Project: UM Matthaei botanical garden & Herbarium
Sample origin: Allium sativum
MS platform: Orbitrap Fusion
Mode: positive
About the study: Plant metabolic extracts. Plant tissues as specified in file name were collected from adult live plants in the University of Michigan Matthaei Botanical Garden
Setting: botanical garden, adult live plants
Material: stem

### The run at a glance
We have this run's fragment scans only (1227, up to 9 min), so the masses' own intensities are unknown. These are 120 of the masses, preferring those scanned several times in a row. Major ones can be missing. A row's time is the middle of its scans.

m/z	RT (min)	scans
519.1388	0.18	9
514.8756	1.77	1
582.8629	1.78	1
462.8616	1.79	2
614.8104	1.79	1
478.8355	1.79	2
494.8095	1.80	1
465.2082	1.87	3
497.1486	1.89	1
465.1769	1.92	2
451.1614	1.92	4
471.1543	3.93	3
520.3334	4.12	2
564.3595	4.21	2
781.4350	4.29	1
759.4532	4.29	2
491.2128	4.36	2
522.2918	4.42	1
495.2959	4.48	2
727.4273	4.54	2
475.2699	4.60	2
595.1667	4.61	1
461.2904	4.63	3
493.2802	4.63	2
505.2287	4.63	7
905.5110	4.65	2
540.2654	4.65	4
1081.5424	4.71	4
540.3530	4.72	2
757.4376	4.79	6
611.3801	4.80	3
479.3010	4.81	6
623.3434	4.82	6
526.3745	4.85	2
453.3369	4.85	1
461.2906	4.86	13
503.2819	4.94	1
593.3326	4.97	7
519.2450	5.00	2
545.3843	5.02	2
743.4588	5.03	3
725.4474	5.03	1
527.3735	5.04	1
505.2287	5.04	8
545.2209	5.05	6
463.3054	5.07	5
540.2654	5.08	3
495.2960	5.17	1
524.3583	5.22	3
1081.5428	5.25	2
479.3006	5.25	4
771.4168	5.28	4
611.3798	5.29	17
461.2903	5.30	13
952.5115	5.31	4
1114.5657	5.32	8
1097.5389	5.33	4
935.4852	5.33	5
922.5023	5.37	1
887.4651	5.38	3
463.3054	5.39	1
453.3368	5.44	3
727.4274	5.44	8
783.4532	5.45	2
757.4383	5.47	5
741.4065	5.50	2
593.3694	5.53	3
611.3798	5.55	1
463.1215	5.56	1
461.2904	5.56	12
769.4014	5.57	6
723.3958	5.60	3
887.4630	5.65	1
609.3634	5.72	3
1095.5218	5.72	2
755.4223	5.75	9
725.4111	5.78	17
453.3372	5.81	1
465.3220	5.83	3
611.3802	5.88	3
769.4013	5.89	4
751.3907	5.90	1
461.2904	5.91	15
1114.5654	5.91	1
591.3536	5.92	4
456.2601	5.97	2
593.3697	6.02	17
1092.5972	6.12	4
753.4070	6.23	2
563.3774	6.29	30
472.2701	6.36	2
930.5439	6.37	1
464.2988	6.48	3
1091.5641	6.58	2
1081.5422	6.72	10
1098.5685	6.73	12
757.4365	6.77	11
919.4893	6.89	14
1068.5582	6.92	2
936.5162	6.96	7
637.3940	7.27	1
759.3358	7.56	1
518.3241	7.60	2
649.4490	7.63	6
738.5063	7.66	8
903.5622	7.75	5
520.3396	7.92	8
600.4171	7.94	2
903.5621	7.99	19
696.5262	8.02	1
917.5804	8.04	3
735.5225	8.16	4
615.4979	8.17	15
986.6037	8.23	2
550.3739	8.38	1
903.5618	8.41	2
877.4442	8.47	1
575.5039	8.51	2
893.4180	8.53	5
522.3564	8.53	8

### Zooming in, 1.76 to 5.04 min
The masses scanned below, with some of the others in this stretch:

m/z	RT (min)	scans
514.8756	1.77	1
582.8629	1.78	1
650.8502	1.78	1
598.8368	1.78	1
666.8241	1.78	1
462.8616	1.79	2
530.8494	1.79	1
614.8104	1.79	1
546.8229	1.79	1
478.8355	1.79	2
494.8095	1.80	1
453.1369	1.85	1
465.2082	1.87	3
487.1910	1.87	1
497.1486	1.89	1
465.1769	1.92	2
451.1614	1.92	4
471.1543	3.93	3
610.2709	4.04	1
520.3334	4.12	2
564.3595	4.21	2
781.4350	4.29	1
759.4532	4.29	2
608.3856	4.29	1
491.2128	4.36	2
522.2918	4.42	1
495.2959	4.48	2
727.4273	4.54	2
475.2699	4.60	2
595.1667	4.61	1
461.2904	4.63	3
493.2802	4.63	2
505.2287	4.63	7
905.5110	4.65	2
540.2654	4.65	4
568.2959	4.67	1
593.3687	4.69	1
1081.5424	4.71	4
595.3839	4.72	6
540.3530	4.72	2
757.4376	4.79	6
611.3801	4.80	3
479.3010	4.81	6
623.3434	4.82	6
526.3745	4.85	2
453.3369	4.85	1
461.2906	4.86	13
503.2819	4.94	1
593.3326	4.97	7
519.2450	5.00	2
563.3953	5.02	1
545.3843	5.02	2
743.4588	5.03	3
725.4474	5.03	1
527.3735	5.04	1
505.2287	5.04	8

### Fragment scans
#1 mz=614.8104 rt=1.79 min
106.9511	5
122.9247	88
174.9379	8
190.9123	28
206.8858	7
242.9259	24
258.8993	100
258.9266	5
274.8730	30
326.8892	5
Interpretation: Reads as inorganic or metal-containing ion. Estimated probability 0.80.

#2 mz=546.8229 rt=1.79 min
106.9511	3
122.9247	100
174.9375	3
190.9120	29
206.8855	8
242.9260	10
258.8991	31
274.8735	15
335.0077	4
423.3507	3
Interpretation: Reads as inorganic or metal-containing ion. Estimated probability 0.80.

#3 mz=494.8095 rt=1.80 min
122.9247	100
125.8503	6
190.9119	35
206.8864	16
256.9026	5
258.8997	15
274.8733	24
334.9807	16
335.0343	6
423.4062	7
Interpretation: Reads as inorganic or metal-containing ion. Estimated probability 0.80.

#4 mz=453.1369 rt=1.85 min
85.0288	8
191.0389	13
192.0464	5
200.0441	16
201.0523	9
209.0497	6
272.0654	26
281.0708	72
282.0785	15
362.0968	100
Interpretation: Best ion formula, uncertain: C21H25O11+. A better scan would help confirm this.

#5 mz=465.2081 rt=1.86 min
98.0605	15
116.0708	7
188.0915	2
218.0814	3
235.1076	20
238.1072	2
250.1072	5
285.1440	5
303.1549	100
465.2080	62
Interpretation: Tentatively COC1=C(NC(CCC(N)=O)COC2OC(CO)C(O)C(O)C2O)CC(O)(CO)CC1=O or a related isomer (C19H32N2O11, [M+H]+). Estimated probability 0.51.
Candidates for C19H32N2O11 [M+H]+, with the chance of each: COC1=C(NC(CCC(N)=O)COC2OC(CO)C(O)C(O)C2O)CC(O)(CO)CC1=O: 0.38; COC1=C(NC(CCC(N)=O)COC2C(CO)OC(O)C(O)C2O)CC(O)(CO)CC1=O: 0.18; COC1=C(NC(CO)CCC(N)=O)CC(CO)(OC2C(CO)OC(O)C(O)C2O)CC1=O: 0.03; none of these: 0.41
Annotated peaks: 98.0605: C5H8NO+; 116.0708: C5H10NO2+; 235.1076: C12H15N2O3+; 250.1072: C13H16NO4+; 285.1440: C13H21N2O5+ loss of C6H12O6; 303.1549: C13H23N2O6+ loss of C6H10O5; 465.2080: C19H33N2O11+ precursor

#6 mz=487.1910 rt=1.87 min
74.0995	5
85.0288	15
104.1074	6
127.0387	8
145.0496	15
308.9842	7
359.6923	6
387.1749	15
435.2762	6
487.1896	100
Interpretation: Appears at about the same time as scan 5, and together they fit one molecule, C19H32N2O11, as [M+H]+ there and [M+Na]+ here. So this ion is probably C19H32N2NaO11+.
Annotated peaks: 85.0288: C4H5O2+; 104.1074: C5H14NO+; 127.0387: C6H7O3+; 145.0496: C6H9O4+; 487.1896: C19H32N2NaO11+ precursor

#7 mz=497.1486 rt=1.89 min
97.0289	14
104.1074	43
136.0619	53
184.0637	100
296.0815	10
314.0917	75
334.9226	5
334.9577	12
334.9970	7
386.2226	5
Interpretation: Best ion formula, uncertain: C17H30NaO15+. A better scan would help confirm this. Some main peaks are unassigned, so the spectrum may be mixed.

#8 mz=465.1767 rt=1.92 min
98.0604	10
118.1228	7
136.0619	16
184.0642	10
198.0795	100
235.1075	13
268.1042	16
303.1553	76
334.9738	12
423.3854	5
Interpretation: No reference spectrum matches. No formula scored well. Fragments with one fitting formula: 136.0619 C5H6N5+, 118.1228 C6H16NO+, 98.0604 C5H8NO+.

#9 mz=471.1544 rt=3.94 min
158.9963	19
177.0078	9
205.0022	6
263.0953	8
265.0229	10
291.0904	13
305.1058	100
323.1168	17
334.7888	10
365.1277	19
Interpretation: Likely iron adduct ion: FeC18H31N4O7+. Estimated probability 0.54.

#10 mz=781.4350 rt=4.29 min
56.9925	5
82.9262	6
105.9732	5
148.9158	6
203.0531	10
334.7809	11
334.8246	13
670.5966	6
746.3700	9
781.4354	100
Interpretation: The ion is C39H66NaO14+. Another ion of the same compound would help confirm this.

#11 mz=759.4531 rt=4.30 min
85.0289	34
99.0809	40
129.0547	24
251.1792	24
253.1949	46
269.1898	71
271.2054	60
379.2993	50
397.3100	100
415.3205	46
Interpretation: Tentatively CC(CO)CCC(O)C(C)C1C(O)CC2C3CC=C4CC(OC5OC(CO)C(O)C(O)C5O)CC(OC5OC(C)C(O)C(O)C5O)C4(C)C3CCC21C or a related isomer (C39H66O14, [M+H]+). Estimated probability 0.50. Likely class: Steroids and steroid derivatives.
Annotated peaks: 85.0289: C4H5O2+; 99.0809: C6H11O+; 129.0547: C6H9O3+; 251.1792: C19H23+; 253.1949: C19H25+; 269.1898: C19H25O+; 271.2054: C19H27O+; 379.2993: C27H39O+; 397.3100: C27H41O2+; 415.3205: C27H43O3+

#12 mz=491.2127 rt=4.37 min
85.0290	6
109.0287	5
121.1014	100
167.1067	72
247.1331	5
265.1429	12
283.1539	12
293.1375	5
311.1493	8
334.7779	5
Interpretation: The ion is C22H35O12+. Estimated probability 0.94.
Annotated peaks: 85.0290: C4H5O2+; 109.0287: C6H5O2+; 121.1014: C9H13+; 167.1067: C10H15O2+; 247.1331: C15H19O3+; 265.1429: C15H21O4+; 283.1539: C15H23O5+; 293.1375: C16H21O5+ loss of C6H14O7; 311.1493: C16H23O6+ loss of C6H12O6

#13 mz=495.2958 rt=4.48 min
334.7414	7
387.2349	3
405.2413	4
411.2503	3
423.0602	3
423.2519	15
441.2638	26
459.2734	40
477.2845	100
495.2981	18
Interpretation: Best ion formula, uncertain: C27H43O8+. Estimated probability 0.73.
Annotated peaks: 405.2413: C27H33O3+; 423.2519: C27H35O4+; 441.2638: C27H37O5+ loss of 3 H2O; 459.2734: C27H39O6+ loss of 2 H2O; 477.2845: C27H41O7+ loss of H2O; 495.2981: C27H43O8+ precursor

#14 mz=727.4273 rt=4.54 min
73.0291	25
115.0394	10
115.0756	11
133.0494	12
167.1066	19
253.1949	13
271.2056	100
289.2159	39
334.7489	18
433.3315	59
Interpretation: C38H63O13+; most likely C38H62O13 as [M+H]+. No structure assigned. Estimated probability 0.97. Likely class: Steroids and steroid derivatives.
Candidates for C38H62O13 [M+H]+, with the chance of each: CC1CCC2(OC1)OC1CC3C4CCC5CC(OC6OC(COC7OCC(O)C(O)C7O)C(O)C(O)C6O)C(O)CC5(C)C4CCC3(C)C1C2C: 0.08; CC1CCC2(OC1)OC1CC3C4CC(OC5OC(COC6OCC(O)C(O)C6O)C(O)C(O)C5O)C5CC(O)CCC5(C)C4CCC3(C)C1C2C (in silico): 0.04; none of these: 0.88
Annotated peaks: 73.0291: C3H5O2+; 115.0394: C5H7O3+; 115.0756: C6H11O2+; 133.0494: C5H9O4+; 167.1066: C10H15O2+; 253.1949: C19H25+; 271.2056: C19H27O+; 289.2159: C19H29O2+; 433.3315: C27H45O4+

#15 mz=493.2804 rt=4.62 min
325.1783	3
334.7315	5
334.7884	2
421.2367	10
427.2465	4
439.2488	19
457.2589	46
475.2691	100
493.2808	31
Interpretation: Best ion formula, uncertain: C27H41O8+. Estimated probability 0.81.
Annotated peaks: 421.2367: C27H33O4+; 439.2488: C27H35O5+ loss of 3 H2O; 457.2589: C27H37O6+ loss of 2 H2O; 475.2691: C27H39O7+ loss of H2O; 493.2808: C27H41O8+ precursor

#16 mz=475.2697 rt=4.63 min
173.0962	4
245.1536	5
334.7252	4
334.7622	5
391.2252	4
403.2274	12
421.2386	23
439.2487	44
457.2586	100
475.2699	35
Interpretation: C27H39O7+; most likely C27H38O7 as [M+H]+. No structure assigned. Estimated probability 0.70.
Annotated peaks: 245.1536: C16H21O2+; 403.2274: C27H31O3+; 421.2386: C27H33O4+ loss of 3 H2O; 439.2487: C27H35O5+ loss of 2 H2O; 457.2586: C27H37O6+ loss of H2O; 475.2699: C27H39O7+ precursor

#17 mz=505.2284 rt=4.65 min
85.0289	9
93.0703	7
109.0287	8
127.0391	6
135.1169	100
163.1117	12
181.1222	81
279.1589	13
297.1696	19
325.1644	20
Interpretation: The ion is C23H37O12+. Estimated probability 0.99.
Annotated peaks: 85.0289: C4H5O2+; 93.0703: C7H9+; 109.0287: C6H5O2+; 127.0391: C6H7O3+; 135.1169: C10H15+; 163.1117: C11H15O+; 181.1222: C11H17O2+; 279.1589: C16H23O4+; 297.1696: C16H25O5+; 325.1644: C17H25O6+ loss of C6H12O6

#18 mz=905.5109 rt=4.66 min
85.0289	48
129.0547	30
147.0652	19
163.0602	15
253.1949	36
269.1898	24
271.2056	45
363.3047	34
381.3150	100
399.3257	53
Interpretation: Tentatively CC(C)CCC(O)C(C)C1C(OC2OC(CO)C(O)C(O)C2O)CC2C3CC=C4CC(O)CC(OC5OC(CO)C(O)C(O)C5OC5OC(C)C(O)C(O)C5O)C4(C)C3CCC21C or a related isomer (C45H76O18, [M+H]+). Estimated probability 0.52. Likely class: Steroids and steroid derivatives.
Annotated peaks: 85.0289: C4H5O2+; 129.0547: C6H9O3+; 147.0652: C6H11O4+; 163.0602: C6H11O5+; 253.1949: C19H25+; 269.1898: C19H25O+; 271.2056: C19H27O+; 363.3047: C27H39+; 381.3150: C27H41O+; 399.3257: C27H43O2+

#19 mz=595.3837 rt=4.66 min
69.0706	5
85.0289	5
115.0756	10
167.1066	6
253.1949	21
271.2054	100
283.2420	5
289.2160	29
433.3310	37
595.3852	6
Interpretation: C33H55O9+; most likely C33H54O9 as [M+H]+. No structure assigned. Estimated probability 0.92. Likely class: Steroids and steroid derivatives.
Annotated peaks: 69.0706: C5H9+; 85.0289: C4H5O2+; 115.0756: C6H11O2+; 167.1066: C10H15O2+; 253.1949: C19H25+; 271.2054: C19H27O+; 283.2420: C21H31+; 289.2160: C19H29O2+; 433.3310: C27H45O4+ loss of C6H10O5; 595.3852: C33H55O9+ precursor

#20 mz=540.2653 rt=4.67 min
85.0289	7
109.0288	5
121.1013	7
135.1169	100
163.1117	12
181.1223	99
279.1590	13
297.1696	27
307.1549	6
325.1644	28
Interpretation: C23H42NO13+; most likely C23H38O13 as [M+NH4]+. No structure assigned. Estimated probability 0.97.
Annotated peaks: 85.0289: C4H5O2+; 109.0288: C6H5O2+; 121.1013: C9H13+; 135.1169: C10H15+; 163.1117: C11H15O+; 181.1223: C11H17O2+; 279.1590: C16H23O4+; 297.1696: C16H25O5+

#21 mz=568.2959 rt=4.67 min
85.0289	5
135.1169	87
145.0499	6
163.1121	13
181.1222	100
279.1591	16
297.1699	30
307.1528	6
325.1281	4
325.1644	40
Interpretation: Best ion formula, uncertain: C25H46NO13+. Estimated probability 0.58.
Annotated peaks: 85.0289: C4H5O2+; 135.1169: C10H15+; 145.0499: C6H9O4+; 163.1121: C11H15O+; 181.1222: C11H17O2+; 279.1591: C16H23O4+; 297.1699: C16H25O5+; 307.1528: C17H23O5+

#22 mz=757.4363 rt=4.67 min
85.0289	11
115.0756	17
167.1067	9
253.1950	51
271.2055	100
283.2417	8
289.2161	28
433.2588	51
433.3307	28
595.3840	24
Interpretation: C39H65O14+; most likely C39H64O14 as [M+H]+. No structure assigned. Estimated probability 0.88. Likely class: Steroids and steroid derivatives.
Annotated peaks: 85.0289: C4H5O2+; 115.0756: C6H11O2+; 167.1067: C10H15O2+; 253.1950: C19H25+; 271.2055: C19H27O+; 283.2417: C21H31+; 289.2161: C19H29O2+; 433.2588: C25H37O6+; 433.3307: C27H45O4+; 595.3840: C33H55O9+ loss of C6H10O5

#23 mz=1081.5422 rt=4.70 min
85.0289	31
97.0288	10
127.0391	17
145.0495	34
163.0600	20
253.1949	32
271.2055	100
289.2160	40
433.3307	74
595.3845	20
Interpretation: Tentatively CC(CCC1(O)OC2CC3C4CCC5CC(OC6OC(CO)C(OC7OC(CO)C(O)C(O)C7OC7OC(CO)C(O)C(O)C7O)C(O)C6O)C(O)CC5(C)C4CCC3(C)C2C1C)COC1OC(CO)C(O)C(O)C1O or a related isomer (C51H86O25, [M+H-H2O]+). Estimated probability 0.52. Likely class: Steroids and steroid derivatives.
Annotated peaks: 85.0289: C4H5O2+; 97.0288: C5H5O2+; 127.0391: C6H7O3+; 145.0495: C6H9O4+; 163.0600: C6H11O5+; 253.1949: C19H25+; 271.2055: C19H27O+; 289.2160: C19H29O2+; 433.3307: C27H45O4+; 595.3845: C33H55O9+

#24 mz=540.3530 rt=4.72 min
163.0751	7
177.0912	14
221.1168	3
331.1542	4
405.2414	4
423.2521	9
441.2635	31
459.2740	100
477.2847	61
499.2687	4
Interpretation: C29H50NO8+; most likely C29H46O8 as [M+NH4]+. No structure assigned. Estimated probability 0.78.
Annotated peaks: 163.0751: C10H11O2+; 177.0912: C11H13O2+; 423.2521: C27H35O4+; 441.2635: C27H37O5+; 459.2740: C27H39O6+; 477.2847: C27H41O7+

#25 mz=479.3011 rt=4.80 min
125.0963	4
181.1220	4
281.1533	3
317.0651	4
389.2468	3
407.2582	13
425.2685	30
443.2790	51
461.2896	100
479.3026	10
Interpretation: C27H43O7+; most likely C27H42O7 as [M+H]+. No structure assigned. Estimated probability 0.72.
Annotated peaks: 125.0963: C8H13O+; 407.2582: C27H35O3+; 425.2685: C27H37O4+ loss of 3 H2O; 443.2790: C27H39O5+ loss of 2 H2O; 461.2896: C27H41O6+ loss of H2O; 479.3026: C27H43O7+ precursor

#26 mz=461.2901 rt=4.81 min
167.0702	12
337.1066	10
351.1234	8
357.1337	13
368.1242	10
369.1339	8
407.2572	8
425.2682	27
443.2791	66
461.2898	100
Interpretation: Elutes with scan 25, and together they fit one molecule, C27H42O7, as [M+H]+ there and [M+H-H2O]+ here. The ion is then C27H41O6+.
Annotated peaks: 167.0702: C9H11O3+; 407.2572: C27H35O3+ loss of 3 H2O; 425.2682: C27H37O4+ loss of 2 H2O; 443.2791: C27H39O5+ loss of H2O; 461.2898: C27H41O6+ precursor

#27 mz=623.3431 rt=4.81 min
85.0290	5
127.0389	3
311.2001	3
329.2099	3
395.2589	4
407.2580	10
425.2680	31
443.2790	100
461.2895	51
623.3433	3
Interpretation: C33H51O11+; most likely C33H50O11 as [M+H]+. No structure assigned. Estimated probability 0.85. Likely class: Steroids and steroid derivatives.
Annotated peaks: 85.0290: C4H5O2+; 395.2589: C26H35O3+; 425.2680: C27H37O4+ loss of C6H14O7; 443.2790: C27H39O5+ loss of C6H12O6; 461.2895: C27H41O6+ loss of C6H10O5; 623.3433: C33H51O11+ precursor

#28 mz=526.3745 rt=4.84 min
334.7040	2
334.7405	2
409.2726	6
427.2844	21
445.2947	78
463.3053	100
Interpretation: C29H52NO7+; most likely C29H48O7 as [M+NH4]+. No structure assigned. Estimated probability 0.72. Likely class: Steroids and steroid derivatives.
Annotated peaks: 409.2726: C27H37O3+; 427.2844: C27H39O4+; 445.2947: C27H41O5+; 463.3053: C27H43O6+

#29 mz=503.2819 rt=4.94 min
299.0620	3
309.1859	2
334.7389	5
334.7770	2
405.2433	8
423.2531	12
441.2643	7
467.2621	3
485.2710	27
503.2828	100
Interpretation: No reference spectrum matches. Formula candidates: C30H36FN4O2+ 0.10. Losses from the precursor: H2O to 485.2710, 2 H2O to 467.2621.

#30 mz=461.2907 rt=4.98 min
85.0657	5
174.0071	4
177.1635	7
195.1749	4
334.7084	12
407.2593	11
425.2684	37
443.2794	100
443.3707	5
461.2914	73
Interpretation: Appears at about the same time as scan 25, and together they fit one molecule, C27H42O7, as [M+H]+ there and [M+H-H2O]+ here. The ion is then C27H41O6+.
Annotated peaks: 85.0657: C5H9O+; 177.1635: C13H21+; 407.2593: C27H35O3+ loss of 3 H2O; 425.2684: C27H37O4+ loss of 2 H2O; 443.2794: C27H39O5+ loss of H2O; 461.2914: C27H41O6+ precursor

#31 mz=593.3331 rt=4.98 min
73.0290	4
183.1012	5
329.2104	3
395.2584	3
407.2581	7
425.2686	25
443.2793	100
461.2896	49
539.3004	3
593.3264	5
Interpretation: C32H49O10+; most likely C32H48O10 as [M+H]+. No structure assigned. Estimated probability 0.71. Likely class: Steroids and steroid derivatives.
Annotated peaks: 73.0290: C3H5O2+; 183.1012: C10H15O3+; 425.2686: C27H37O4+ loss of C5H12O6; 443.2793: C27H39O5+ loss of C5H10O5; 461.2896: C27H41O6+ loss of C5H8O4; 593.3264: C32H49O10+ precursor

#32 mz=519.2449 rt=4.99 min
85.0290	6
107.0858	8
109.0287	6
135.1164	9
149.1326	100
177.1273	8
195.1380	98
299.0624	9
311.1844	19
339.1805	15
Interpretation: Best ion formula, uncertain: C24H39O12+. Estimated probability 0.81.
Annotated peaks: 85.0290: C4H5O2+; 107.0858: C8H11+; 109.0287: C6H5O2+; 135.1164: C10H15+; 149.1326: C11H17+; 177.1273: C12H17O+; 195.1380: C12H19O2+; 299.0624: C9H15O11+; 311.1844: C17H27O5+; 339.1805: C18H27O6+ loss of C6H12O6

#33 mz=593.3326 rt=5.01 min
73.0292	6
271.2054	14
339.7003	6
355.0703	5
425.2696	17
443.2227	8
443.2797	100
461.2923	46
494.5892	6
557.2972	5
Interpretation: The ion is C32H49O10+. Estimated probability 0.98. Likely class: Steroids and steroid derivatives.
Annotated peaks: 73.0292: C3H5O2+; 271.2054: C19H27O+; 425.2696: C27H37O4+ loss of C5H12O6; 443.2797: C27H39O5+ loss of C5H10O5; 461.2923: C27H41O6+ loss of C5H8O4

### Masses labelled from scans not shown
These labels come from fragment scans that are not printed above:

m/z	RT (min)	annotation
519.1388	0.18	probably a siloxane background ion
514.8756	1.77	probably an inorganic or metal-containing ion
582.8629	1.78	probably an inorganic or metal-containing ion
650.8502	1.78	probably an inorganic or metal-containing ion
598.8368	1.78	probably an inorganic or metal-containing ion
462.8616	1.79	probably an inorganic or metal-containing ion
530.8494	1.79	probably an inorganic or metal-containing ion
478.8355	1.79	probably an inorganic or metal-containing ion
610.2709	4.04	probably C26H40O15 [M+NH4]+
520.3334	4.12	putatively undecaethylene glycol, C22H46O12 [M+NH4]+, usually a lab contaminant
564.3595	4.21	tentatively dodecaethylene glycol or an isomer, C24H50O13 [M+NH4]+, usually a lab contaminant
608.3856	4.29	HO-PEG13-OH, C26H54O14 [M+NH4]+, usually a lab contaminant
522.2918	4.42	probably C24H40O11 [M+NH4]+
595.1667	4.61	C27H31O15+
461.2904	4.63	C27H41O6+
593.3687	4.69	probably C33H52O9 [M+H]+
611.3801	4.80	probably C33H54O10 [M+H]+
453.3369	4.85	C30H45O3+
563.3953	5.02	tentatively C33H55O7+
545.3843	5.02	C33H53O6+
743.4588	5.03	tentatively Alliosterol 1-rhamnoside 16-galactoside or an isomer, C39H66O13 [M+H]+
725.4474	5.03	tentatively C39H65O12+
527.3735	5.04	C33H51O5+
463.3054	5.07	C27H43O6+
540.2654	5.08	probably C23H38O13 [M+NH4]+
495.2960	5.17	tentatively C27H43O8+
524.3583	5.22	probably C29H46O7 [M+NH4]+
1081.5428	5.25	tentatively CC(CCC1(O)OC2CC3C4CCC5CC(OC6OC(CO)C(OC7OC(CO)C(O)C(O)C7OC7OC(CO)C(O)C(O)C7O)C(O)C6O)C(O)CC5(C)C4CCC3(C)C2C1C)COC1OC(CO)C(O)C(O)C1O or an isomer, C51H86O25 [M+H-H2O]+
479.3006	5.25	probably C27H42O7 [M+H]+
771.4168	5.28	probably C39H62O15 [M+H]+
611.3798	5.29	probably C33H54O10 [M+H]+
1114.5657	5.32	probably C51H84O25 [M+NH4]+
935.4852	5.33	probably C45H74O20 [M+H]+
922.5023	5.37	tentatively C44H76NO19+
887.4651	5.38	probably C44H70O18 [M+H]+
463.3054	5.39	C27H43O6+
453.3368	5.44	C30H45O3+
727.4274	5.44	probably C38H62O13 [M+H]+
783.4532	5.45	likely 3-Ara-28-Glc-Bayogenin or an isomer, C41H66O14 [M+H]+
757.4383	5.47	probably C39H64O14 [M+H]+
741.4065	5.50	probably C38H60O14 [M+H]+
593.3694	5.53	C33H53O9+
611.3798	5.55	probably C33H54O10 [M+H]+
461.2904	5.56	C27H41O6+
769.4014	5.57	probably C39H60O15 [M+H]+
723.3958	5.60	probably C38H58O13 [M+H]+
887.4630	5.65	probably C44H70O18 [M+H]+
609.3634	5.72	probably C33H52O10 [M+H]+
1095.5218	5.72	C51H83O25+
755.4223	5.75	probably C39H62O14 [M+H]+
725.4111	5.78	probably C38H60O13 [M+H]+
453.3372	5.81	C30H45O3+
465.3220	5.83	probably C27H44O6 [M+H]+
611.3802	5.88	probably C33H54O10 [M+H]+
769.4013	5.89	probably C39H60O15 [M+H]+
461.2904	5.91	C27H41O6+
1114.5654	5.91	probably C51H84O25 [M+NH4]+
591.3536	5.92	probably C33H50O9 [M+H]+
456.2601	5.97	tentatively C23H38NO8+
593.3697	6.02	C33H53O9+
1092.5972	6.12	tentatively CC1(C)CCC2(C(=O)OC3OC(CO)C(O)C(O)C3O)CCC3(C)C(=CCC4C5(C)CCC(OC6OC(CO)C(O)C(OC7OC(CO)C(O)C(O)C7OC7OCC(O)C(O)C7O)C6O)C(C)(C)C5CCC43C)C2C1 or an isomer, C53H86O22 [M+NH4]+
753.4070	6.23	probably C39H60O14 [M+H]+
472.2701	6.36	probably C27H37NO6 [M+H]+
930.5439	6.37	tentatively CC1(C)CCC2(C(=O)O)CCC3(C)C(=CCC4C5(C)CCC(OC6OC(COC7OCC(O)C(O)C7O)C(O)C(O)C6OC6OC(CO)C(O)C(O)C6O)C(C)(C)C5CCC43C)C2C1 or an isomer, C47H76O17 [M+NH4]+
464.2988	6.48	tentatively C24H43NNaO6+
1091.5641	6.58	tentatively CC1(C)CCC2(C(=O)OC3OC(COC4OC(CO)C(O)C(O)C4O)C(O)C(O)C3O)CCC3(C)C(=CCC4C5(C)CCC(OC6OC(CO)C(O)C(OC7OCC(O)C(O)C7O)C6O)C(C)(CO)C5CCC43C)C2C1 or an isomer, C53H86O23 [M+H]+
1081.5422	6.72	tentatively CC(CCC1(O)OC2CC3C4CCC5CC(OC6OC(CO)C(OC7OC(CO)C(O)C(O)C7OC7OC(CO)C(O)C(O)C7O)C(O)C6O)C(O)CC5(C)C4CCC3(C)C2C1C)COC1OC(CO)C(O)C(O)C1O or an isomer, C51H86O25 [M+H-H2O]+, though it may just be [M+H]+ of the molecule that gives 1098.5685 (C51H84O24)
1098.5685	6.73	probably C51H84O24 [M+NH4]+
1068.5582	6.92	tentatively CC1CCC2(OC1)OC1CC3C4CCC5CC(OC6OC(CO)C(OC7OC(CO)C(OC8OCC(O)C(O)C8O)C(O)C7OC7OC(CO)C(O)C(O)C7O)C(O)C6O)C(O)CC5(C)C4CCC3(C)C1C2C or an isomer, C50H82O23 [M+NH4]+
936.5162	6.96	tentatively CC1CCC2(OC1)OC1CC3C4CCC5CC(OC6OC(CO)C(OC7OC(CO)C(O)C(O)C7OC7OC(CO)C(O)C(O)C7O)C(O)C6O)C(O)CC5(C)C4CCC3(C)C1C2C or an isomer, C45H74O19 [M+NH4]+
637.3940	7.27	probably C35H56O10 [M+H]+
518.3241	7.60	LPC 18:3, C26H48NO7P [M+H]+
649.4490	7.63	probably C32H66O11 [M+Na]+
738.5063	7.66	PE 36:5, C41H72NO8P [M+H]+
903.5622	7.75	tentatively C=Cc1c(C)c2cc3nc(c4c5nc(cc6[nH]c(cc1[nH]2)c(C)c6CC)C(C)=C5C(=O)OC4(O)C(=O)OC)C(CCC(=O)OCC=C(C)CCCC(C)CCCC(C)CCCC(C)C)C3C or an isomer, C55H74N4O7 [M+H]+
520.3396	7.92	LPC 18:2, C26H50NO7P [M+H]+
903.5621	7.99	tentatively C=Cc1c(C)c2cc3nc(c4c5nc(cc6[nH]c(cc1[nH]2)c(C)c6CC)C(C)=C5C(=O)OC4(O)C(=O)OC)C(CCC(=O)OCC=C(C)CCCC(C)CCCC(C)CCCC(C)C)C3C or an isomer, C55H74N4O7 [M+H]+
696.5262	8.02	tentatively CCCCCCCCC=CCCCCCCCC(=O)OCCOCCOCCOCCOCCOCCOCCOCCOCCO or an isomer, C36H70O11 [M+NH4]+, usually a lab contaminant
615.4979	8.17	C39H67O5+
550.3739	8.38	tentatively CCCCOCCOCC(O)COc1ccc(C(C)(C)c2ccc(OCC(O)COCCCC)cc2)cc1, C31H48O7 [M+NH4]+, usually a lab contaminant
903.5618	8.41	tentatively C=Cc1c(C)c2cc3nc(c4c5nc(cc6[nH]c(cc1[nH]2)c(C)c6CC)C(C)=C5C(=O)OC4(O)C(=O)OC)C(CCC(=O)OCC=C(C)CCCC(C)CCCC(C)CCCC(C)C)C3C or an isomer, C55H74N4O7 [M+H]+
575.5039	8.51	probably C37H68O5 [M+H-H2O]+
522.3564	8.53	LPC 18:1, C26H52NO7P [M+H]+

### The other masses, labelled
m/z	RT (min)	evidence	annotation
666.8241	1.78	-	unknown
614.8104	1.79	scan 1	probably an inorganic or metal-containing ion
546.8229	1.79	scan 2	probably an inorganic or metal-containing ion
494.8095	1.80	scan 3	probably an inorganic or metal-containing ion
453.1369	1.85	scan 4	tentatively C21H25O11+
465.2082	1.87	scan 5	tentatively COC1=C(NC(CCC(N)=O)COC2OC(CO)C(O)C(O)C2O)CC(O)(CO)CC1=O or an isomer, C19H32N2O11 [M+H]+
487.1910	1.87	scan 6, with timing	probably [M+Na]+ of the molecule that gives 465.2082 (C19H32N2O11)
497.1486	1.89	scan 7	tentatively C17H30NaO15+ (the spectrum may be mixed)
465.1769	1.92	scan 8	unknown
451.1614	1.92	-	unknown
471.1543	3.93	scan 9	probably an iron adduct ion
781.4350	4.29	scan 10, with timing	probably [M+Na]+ of the molecule that gives 759.4532 (C39H66O14)
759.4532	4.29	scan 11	tentatively CC(CO)CCC(O)C(C)C1C(O)CC2C3CC=C4CC(OC5OC(CO)C(O)C(O)C5O)CC(OC5OC(C)C(O)C(O)C5O)C4(C)C3CCC21C or an isomer, C39H66O14 [M+H]+
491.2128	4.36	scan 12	C22H35O12+
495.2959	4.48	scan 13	tentatively C27H43O8+
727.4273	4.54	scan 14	probably C38H62O13 [M+H]+
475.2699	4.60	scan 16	probably C27H38O7 [M+H]+
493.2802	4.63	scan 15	tentatively C27H41O8+
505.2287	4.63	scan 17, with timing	probably [M+H-H2O]+ of the molecule that gives 540.2654 (C23H38O13)
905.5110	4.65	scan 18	tentatively CC(C)CCC(O)C(C)C1C(OC2OC(CO)C(O)C(O)C2O)CC2C3CC=C4CC(O)CC(OC5OC(CO)C(O)C(O)C5OC5OC(C)C(O)C(O)C5O)C4(C)C3CCC21C or an isomer, C45H76O18 [M+H]+
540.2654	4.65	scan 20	probably C23H38O13 [M+NH4]+
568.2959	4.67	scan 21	tentatively C25H46NO13+
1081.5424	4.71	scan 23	tentatively CC(CCC1(O)OC2CC3C4CCC5CC(OC6OC(CO)C(OC7OC(CO)C(O)C(O)C7OC7OC(CO)C(O)C(O)C7O)C(O)C6O)C(O)CC5(C)C4CCC3(C)C2C1C)COC1OC(CO)C(O)C(O)C1O or an isomer, C51H86O25 [M+H-H2O]+
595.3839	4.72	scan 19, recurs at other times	probably C33H54O9 [M+H]+ (perhaps background, or a peak's tail)
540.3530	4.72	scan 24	probably C29H46O8 [M+NH4]+
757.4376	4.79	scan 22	probably C39H64O14 [M+H]+
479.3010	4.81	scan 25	probably C27H42O7 [M+H]+
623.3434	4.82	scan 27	probably C33H50O11 [M+H]+
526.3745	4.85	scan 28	probably C29H48O7 [M+NH4]+
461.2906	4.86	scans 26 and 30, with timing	probably [M+H-H2O]+ of the molecule that gives 479.3010 (C27H42O7)
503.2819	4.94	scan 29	unknown
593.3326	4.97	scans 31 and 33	probably C32H48O10 [M+H]+
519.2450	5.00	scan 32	tentatively C24H39O12+
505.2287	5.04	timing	probably [M+H-H2O]+ of the molecule that gives 540.2654 (C23H38O13)
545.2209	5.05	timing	probably [M+Na]+ of the molecule that gives 540.2654 (C23H38O13)
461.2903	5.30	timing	probably [M+H-H2O]+ of the molecule that gives 479.3006 (C27H42O7)
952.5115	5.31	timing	probably [M+NH4]+ of the molecule that gives 935.4852 (C45H74O20)
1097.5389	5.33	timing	probably [M+H]+ of the molecule that gives 1114.5657 (C51H84O25)
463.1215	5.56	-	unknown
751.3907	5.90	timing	probably [M+H-H2O]+ of the molecule that gives 769.4013 (C39H60O15)
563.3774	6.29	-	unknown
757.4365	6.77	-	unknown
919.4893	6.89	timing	probably [M+H]+ of the molecule that gives 936.5162 (C45H74O19)
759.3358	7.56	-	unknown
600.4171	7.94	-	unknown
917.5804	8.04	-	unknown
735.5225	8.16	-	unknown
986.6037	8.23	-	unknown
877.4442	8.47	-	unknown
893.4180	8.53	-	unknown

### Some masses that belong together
- At 1.87 min, 2 masses probably come from one molecule, tentatively COC1=C(NC(CCC(N)=O)COC2OC(CO)C(O)C(O)C2O)CC(O)(CO)CC1=O or an isomer (C19H32N2O11): 465.2082 [M+H]+ and 487.1910 [M+Na]+.
- At 4.29 min, 2 masses probably come from one molecule, tentatively CC(CO)CCC(O)C(C)C1C(O)CC2C3CC=C4CC(OC5OC(CO)C(O)C(O)C5O)CC(OC5OC(C)C(O)C(O)C5O)C4(C)C3CCC21C or an isomer (C39H66O14): 759.4532 [M+H]+ and 781.4350 [M+Na]+.
- At 4.65 min, 2 masses probably come from one molecule, C23H38O13: 540.2654 [M+NH4]+ and 505.2287 [M+H-H2O]+.
- At 4.81 min, 2 masses probably come from one molecule, C27H42O7: 479.3010 [M+H]+ and 461.2906 [M+H-H2O]+.
- At 5.08 min, 3 masses probably come from one molecule, C23H38O13: 540.2654 [M+NH4]+, 545.2209 [M+Na]+ and 505.2287 [M+H-H2O]+.
- At 5.25 min, 2 masses probably come from one molecule, C27H42O7: 479.3006 [M+H]+ and 461.2903 [M+H-H2O]+.
- At 5.32 min, 2 masses probably come from one molecule, C51H84O25: 1114.5657 [M+NH4]+ and 1097.5389 [M+H]+.
- At 5.33 min, 2 masses probably come from one molecule, C45H74O20: 935.4852 [M+H]+ and 952.5115 [M+NH4]+.
- At 5.89 min, 2 masses probably come from one molecule, C39H60O15: 769.4013 [M+H]+ and 751.3907 [M+H-H2O]+.
- At 6.96 min, 2 masses probably come from one molecule, tentatively CC1CCC2(OC1)OC1CC3C4CCC5CC(OC6OC(CO)C(OC7OC(CO)C(O)C(O)C7OC7OC(CO)C(O)C(O)C7O)C(O)C6O)C(O)CC5(C)C4CCC3(C)C1C2C or an isomer (C45H74O19): 936.5162 [M+NH4]+ and 919.4893 [M+H]+.